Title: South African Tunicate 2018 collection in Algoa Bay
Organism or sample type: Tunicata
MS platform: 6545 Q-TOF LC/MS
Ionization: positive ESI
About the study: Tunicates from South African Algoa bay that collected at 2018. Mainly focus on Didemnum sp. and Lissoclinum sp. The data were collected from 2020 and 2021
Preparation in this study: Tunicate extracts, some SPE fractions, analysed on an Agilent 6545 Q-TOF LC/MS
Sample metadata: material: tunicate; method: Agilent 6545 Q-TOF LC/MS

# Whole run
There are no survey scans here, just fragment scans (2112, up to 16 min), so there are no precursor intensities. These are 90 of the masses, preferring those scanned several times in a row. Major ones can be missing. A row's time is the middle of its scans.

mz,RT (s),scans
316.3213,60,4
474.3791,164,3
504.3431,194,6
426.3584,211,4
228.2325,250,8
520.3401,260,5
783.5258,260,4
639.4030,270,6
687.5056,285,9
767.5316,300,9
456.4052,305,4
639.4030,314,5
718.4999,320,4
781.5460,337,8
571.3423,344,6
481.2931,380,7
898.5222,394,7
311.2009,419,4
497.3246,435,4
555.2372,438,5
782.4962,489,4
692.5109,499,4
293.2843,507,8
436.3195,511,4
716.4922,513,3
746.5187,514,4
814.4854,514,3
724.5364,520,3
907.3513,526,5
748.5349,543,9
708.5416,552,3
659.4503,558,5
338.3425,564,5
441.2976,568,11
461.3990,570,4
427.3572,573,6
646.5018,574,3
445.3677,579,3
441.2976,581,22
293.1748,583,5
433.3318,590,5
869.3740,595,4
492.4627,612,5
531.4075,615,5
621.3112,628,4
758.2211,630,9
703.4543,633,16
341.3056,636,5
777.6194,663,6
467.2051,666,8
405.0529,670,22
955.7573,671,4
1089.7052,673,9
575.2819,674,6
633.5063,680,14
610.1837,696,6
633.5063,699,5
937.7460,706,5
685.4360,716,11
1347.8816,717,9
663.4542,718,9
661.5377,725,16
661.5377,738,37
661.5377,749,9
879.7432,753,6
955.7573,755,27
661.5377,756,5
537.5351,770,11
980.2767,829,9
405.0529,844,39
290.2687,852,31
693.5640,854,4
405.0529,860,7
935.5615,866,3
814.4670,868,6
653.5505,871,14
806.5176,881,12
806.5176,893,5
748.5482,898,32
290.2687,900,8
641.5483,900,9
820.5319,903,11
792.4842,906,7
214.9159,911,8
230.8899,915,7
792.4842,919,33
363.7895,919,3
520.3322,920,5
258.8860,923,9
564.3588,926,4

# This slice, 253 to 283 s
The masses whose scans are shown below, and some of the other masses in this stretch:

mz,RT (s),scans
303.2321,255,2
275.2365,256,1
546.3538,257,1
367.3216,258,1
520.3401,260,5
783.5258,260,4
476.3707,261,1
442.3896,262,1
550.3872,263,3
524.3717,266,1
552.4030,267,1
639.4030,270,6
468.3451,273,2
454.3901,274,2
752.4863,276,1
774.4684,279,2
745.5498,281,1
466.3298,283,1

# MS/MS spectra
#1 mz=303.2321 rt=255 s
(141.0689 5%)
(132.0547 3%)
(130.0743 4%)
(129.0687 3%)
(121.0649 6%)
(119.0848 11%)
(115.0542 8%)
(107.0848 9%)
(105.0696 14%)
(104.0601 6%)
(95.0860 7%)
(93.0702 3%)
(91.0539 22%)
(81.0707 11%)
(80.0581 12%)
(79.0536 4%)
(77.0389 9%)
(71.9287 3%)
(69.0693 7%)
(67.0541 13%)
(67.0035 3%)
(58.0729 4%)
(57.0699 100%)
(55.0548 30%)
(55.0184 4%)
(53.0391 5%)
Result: Ion formula C20H31O2+; adduct and structure open. Estimated probability 1.00.
Annotated peaks: 141.0689 = C11H9+; 121.0649 = C8H9O+; 119.0848 = C9H11+; 115.0542 = C9H7+; 107.0848 = C8H11+; 105.0696 = C8H9+; 95.0860 = C7H11+; 91.0539 = C7H7+; 81.0707 = C6H9+; 79.0536 = C6H7+; 77.0389 = C6H5+; 69.0693 = C5H9+; 67.0541 = C5H7+; 57.0699 = C4H9+; 55.0548 = C4H7+; 55.0184 = C3H3O+; 53.0391 = C4H5+

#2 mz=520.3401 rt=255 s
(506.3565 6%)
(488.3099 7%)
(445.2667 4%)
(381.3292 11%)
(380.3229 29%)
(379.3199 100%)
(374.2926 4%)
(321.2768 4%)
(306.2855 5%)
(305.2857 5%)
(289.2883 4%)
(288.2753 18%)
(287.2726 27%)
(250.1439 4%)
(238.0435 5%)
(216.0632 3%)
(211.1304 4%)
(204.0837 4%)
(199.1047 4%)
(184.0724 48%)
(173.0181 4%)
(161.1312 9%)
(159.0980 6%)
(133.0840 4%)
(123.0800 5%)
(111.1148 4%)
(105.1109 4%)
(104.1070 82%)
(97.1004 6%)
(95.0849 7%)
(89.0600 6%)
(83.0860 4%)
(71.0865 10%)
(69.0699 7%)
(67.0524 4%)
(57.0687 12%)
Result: Ion formula C26H51NO7P+; adduct and structure open. Estimated probability 0.95. Likely class: Glycerophospholipids.
Annotated peaks: 379.3199 = C24H43O3+; 287.2726 = C21H35+; 184.0724 = C5H15NO4P+; 123.0800 = C8H11O+; 104.1070 = C5H14NO+; 97.1004 = C7H13+; 95.0849 = C7H11+; 69.0699 = C5H9+

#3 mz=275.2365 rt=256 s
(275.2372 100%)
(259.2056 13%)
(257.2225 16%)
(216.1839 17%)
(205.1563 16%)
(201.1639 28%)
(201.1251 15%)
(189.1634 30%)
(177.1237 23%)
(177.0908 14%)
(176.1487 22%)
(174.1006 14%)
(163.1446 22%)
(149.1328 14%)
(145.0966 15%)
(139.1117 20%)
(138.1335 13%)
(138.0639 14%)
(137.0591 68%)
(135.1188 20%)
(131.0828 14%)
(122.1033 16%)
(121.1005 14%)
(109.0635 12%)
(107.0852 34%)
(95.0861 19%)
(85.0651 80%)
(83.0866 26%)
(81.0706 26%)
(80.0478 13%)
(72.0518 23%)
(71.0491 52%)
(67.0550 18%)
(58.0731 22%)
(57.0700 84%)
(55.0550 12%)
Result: Ion formula C19H31O+; adduct and structure open. Estimated probability 0.93.
Annotated peaks: 275.2372 = precursor; 259.2056 = C18H27O+; 201.1639 = C15H21+; 189.1634 = C14H21+; 149.1328 = C11H17+; 139.1117 = C9H15O+; 121.1005 = C9H13+; 107.0852 = C8H11+; 95.0861 = C7H11+; 85.0651 = C5H9O+; 81.0706 = C6H9+; 71.0491 = C4H7O+; 67.0550 = C5H7+; 57.0700 = C4H9+; 55.0550 = C4H7+
Candidates for C19H30O [M+H]+, with the chance of each: 13% CC12CCC3C(CCC4CC=CCC43C)C1CCC2O; 4% CC12C=C(O)CC1C1CCC3CCCCC3(C)C1CC2; 4% CC1C(C=O)=CCC2C1CCC1C(C)(C)CCCC21C; 79% something else

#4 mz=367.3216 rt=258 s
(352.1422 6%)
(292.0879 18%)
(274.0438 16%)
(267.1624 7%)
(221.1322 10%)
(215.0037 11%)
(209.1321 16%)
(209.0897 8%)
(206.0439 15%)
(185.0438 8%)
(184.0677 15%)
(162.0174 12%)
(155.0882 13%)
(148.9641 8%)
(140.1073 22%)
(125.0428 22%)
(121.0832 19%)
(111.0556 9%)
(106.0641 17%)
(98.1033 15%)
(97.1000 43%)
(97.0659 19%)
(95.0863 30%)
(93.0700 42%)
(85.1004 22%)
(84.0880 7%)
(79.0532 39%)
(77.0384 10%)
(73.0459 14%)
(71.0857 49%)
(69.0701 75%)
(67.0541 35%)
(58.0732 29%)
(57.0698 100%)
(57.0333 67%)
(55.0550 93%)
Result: Ion formula C23H43O3+; adduct and structure open. Estimated probability 0.95.
Annotated peaks: 95.0863 = C7H11+; 93.0700 = C7H9+; 85.1004 = C6H13+; 77.0384 = C6H5+; 71.0857 = C5H11+; 69.0701 = C5H9+; 67.0541 = C5H7+; 57.0698 = C4H9+; 57.0333 = C3H5O+; 55.0550 = C4H7+

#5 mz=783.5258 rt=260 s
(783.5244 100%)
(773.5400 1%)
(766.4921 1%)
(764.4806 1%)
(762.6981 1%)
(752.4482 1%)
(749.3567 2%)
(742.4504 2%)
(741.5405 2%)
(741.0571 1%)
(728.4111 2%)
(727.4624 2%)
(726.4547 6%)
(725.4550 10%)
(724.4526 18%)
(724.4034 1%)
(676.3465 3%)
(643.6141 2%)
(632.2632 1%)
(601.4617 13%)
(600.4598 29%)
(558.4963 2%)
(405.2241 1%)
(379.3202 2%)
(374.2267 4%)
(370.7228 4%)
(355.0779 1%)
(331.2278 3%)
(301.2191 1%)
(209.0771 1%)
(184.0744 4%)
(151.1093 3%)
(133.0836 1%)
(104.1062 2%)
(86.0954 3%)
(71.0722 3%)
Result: Likely the lipid PC 34:6;O (C42H72NO9P, [M+NH4]+). A better scan would help confirm this. Estimated probability 0.70.
Annotated peaks: 783.5244 = precursor; 726.4547 = C38H67N2O9P+•; 724.4526 = C39H67NO9P+; 379.3202 = C24H43O3+; 209.0771 = C6H13N2O6+; 104.1062 = C5H14NO+; 86.0954 = C5H12N+

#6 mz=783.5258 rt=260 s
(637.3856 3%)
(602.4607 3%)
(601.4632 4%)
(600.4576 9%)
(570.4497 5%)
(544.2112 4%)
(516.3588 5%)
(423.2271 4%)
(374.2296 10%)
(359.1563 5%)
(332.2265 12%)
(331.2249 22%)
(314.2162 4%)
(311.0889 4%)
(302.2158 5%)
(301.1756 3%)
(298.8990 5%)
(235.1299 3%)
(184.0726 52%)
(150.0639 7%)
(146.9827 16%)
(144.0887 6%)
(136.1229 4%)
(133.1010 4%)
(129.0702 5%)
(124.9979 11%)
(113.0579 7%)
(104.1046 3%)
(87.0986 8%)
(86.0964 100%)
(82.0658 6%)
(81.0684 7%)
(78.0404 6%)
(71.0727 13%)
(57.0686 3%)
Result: A weak lead: PC 34:6;O, C42H72NO9P, [M+NH4]+. Estimated probability 0.58.
Annotated peaks: 600.4576 = C30H67NO8P+; 516.3588 = C31H51NO3P+; 374.2296 = C15H37NO7P+; 331.2249 = C21H31O3+; 184.0726 = C5H15NO4P+; 133.1010 = C10H13+; 129.0702 = C10H9+; 124.9979 = C4HN2O3+; 86.0964 = C5H12N+; 82.0658 = C5H8N+

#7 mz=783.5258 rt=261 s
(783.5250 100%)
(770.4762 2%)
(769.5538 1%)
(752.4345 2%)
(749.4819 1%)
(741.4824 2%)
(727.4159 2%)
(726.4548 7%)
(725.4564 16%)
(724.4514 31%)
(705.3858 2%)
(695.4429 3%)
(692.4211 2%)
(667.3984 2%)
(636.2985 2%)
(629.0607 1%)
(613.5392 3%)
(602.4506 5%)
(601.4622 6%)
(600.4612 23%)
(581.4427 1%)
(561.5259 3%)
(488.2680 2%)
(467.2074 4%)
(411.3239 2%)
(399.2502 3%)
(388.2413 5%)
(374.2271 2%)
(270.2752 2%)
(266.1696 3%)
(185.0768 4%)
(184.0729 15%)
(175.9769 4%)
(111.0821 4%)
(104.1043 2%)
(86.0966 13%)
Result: Likely the lipid PC 34:6;O (C42H72NO9P, [M+NH4]+). A better scan would help confirm this. Estimated probability 0.70.
Annotated peaks: 783.5250 = precursor; 741.4824 = C39H70N2O9P+; 724.4514 = C39H67NO9P+; 695.4429 = C37H64N2O8P+; 667.3984 = C36H60O9P+; 613.5392 = C37H73O6+; 467.2074 = C23H34NO7P+•; 184.0729 = C5H15NO4P+; 86.0966 = C5H12N+

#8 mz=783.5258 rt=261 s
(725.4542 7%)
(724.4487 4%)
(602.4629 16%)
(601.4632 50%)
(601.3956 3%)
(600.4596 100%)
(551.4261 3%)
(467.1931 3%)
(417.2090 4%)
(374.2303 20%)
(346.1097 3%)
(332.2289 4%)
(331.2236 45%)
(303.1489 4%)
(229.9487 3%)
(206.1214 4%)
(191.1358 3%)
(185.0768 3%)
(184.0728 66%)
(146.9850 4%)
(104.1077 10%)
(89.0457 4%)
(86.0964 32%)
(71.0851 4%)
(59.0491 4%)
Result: Likely the lipid PC 34:6;O (C42H72NO9P, [M+NH4]+). Estimated probability 0.75.
Annotated peaks: 331.2236 = C16H31N2O5+; 184.0728 = C5H15NO4P+; 104.1077 = C5H14NO+; 86.0964 = C5H12N+; 71.0851 = C5H11+

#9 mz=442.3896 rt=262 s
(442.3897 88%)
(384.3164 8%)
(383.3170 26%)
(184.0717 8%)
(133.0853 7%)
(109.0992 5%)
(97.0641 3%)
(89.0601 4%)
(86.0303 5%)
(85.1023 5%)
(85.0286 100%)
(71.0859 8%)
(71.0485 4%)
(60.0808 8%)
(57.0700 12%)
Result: Fragments are those of a acylcarnitine. Mass fits CAR 19:0, C26H51NO4, as [M+H]+.
Annotated peaks: 442.3897 = precursor; 383.3170 = C23H43O4+; 85.0286 = C4H5O2+; 71.0859 = C5H11+; 60.0808 = C3H10N+; 57.0700 = C4H9+

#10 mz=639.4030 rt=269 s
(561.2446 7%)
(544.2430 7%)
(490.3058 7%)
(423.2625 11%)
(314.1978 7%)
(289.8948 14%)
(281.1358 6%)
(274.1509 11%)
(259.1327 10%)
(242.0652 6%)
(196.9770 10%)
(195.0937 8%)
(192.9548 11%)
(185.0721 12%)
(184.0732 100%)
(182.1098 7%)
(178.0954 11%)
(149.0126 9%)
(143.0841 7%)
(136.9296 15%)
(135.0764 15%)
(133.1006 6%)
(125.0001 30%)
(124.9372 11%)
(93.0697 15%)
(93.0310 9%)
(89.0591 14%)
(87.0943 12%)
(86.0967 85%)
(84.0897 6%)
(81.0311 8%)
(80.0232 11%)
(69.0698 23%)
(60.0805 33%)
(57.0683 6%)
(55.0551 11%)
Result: Fragments with one fitting formula: 133.1006 C10H13+, 93.0697 C7H9+, 89.0591 C4H9O2+, 86.0967 C5H12N+, 69.0698 C5H9+, 60.0805 C3H10N+, 55.0551 C4H7+.

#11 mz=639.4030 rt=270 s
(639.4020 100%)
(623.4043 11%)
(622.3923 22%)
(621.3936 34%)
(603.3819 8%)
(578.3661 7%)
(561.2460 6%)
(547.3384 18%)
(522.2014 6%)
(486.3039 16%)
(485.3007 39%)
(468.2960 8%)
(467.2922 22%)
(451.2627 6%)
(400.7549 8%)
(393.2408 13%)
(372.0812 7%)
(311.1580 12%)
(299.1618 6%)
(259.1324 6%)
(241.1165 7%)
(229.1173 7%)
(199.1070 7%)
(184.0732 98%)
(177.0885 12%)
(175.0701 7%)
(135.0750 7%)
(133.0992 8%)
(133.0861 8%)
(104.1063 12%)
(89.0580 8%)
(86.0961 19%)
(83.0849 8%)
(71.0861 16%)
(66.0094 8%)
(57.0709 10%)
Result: Mass differences fit H2O to 621.3936. Fragments with one fitting formula: 133.0861 C6H13O3+, 104.1063 C5H14NO+, 86.0961 C5H12N+, 83.0849 C6H11+, 71.0861 C5H11+.

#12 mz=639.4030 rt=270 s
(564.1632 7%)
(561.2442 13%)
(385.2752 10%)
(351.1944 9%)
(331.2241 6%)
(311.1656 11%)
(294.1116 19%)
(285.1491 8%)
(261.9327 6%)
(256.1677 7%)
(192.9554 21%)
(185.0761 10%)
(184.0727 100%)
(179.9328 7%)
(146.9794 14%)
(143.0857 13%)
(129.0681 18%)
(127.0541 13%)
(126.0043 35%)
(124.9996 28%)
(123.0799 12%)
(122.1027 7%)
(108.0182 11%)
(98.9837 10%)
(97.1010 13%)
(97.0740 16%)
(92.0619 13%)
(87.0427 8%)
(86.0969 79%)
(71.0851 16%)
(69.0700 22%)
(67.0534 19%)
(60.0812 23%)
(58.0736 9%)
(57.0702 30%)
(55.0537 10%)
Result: Fragments with one fitting formula: 143.0857 C11H11+, 127.0541 C10H7+, 97.1010 C7H13+, 86.0969 C5H12N+, 71.0851 C5H11+, 69.0700 C5H9+, 67.0534 C5H7+, 60.0812 C3H10N+, 57.0702 C4H9+, 55.0537 C4H7+.

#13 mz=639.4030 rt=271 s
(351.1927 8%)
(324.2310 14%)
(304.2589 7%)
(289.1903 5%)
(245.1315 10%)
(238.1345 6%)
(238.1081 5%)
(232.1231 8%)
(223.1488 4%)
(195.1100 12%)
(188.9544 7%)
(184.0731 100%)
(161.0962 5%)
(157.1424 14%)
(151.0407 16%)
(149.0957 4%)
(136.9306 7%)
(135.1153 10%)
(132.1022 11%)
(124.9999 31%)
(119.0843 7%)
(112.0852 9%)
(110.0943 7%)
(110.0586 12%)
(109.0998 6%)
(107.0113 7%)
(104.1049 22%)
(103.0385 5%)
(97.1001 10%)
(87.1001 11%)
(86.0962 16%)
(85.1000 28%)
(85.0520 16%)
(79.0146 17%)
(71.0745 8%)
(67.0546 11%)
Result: Fragments with one fitting formula: 132.1022 C6H14NO2+, 86.0962 C5H12N+, 67.0546 C5H7+.

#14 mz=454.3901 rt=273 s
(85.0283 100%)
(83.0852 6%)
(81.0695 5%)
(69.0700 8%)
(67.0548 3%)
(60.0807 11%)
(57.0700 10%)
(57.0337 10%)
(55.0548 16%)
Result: Ion formula C27H52NO4+; adduct and structure open. Estimated probability 1.00. Likely class: Fatty Acyls.
Annotated peaks: 85.0283 = C4H5O2+; 83.0852 = C6H11+; 81.0695 = C6H9+; 69.0700 = C5H9+; 60.0807 = C3H10N+; 57.0700 = C4H9+; 57.0337 = C3H5O+; 55.0548 = C4H7+

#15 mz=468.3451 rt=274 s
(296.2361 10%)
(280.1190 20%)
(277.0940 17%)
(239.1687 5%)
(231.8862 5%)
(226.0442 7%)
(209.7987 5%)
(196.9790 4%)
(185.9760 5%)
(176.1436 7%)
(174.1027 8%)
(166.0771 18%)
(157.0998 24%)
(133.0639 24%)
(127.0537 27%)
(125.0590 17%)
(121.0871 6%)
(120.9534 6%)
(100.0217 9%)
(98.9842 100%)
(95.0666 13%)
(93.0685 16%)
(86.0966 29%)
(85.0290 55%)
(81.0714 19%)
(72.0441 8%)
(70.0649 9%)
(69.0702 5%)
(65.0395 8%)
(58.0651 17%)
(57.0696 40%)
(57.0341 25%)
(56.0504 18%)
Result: Tentative composition C23H51NO6P+. Estimated probability 0.60.
Annotated peaks: 296.2361 = C14H35NO3P+; 176.1436 = C12H18N+; 133.0639 = C9H9O+; 127.0537 = C10H7+; 125.0590 = C7H9O2+; 98.9842 = H4O4P+; 86.0966 = C5H12N+; 85.0290 = C4H5O2+; 72.0441 = C3H6NO+; 70.0649 = C4H8N+; 69.0702 = C5H9+; 65.0395 = C5H5+; 58.0651 = C3H8N+; 57.0696 = C4H9+; 57.0341 = C3H5O+; 56.0504 = C3H6N+

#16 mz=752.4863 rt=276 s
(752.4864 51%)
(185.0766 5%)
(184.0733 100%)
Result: A weak lead: PS 35:4, C41H72NO10P, [M+H-H2O]+. Estimated probability 0.54.
Annotated peaks: 752.4864 = precursor; 184.0733 = C5H15NO4P+

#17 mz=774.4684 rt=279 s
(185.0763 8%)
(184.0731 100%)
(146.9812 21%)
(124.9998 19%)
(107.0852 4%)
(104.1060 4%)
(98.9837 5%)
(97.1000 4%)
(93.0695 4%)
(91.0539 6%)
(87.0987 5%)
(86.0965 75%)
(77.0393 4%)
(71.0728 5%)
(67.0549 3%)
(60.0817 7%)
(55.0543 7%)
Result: Fragments with one fitting formula: 91.0539 C7H7+, 86.0965 C5H12N+, 55.0543 C4H7+.

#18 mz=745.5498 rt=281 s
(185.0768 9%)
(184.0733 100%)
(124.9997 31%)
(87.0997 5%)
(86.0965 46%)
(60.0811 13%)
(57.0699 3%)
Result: Tentative composition C40H78N2O8P+. Estimated probability 0.58.
Annotated peaks: 184.0733 = C5H15NO4P+; 124.9997 = C2H6O4P+; 86.0965 = C5H12N+; 60.0811 = C3H10N+

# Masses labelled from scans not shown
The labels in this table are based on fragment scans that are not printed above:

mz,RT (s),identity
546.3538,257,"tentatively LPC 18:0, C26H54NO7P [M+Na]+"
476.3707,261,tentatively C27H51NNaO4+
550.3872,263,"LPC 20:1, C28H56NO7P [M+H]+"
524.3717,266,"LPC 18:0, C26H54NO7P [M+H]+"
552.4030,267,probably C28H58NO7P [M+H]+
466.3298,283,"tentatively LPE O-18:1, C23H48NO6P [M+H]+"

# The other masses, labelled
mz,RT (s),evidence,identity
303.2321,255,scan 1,C20H31O2+
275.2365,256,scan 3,C19H31O+
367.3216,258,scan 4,C23H43O3+
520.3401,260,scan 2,C26H51NO7P+
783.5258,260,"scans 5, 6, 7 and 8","likely PC 34:6;O, C42H72NO9P [M+NH4]+"
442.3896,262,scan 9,"CAR 19:0, C26H51NO4 [M+H]+"
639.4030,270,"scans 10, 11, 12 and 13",unassigned
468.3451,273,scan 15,tentatively C23H51NO6P+
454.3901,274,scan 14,C27H52NO4+
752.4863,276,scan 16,"tentatively PS 35:4, C41H72NO10P [M+H-H2O]+"
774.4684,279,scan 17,unassigned
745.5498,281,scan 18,tentatively C40H78N2O8P+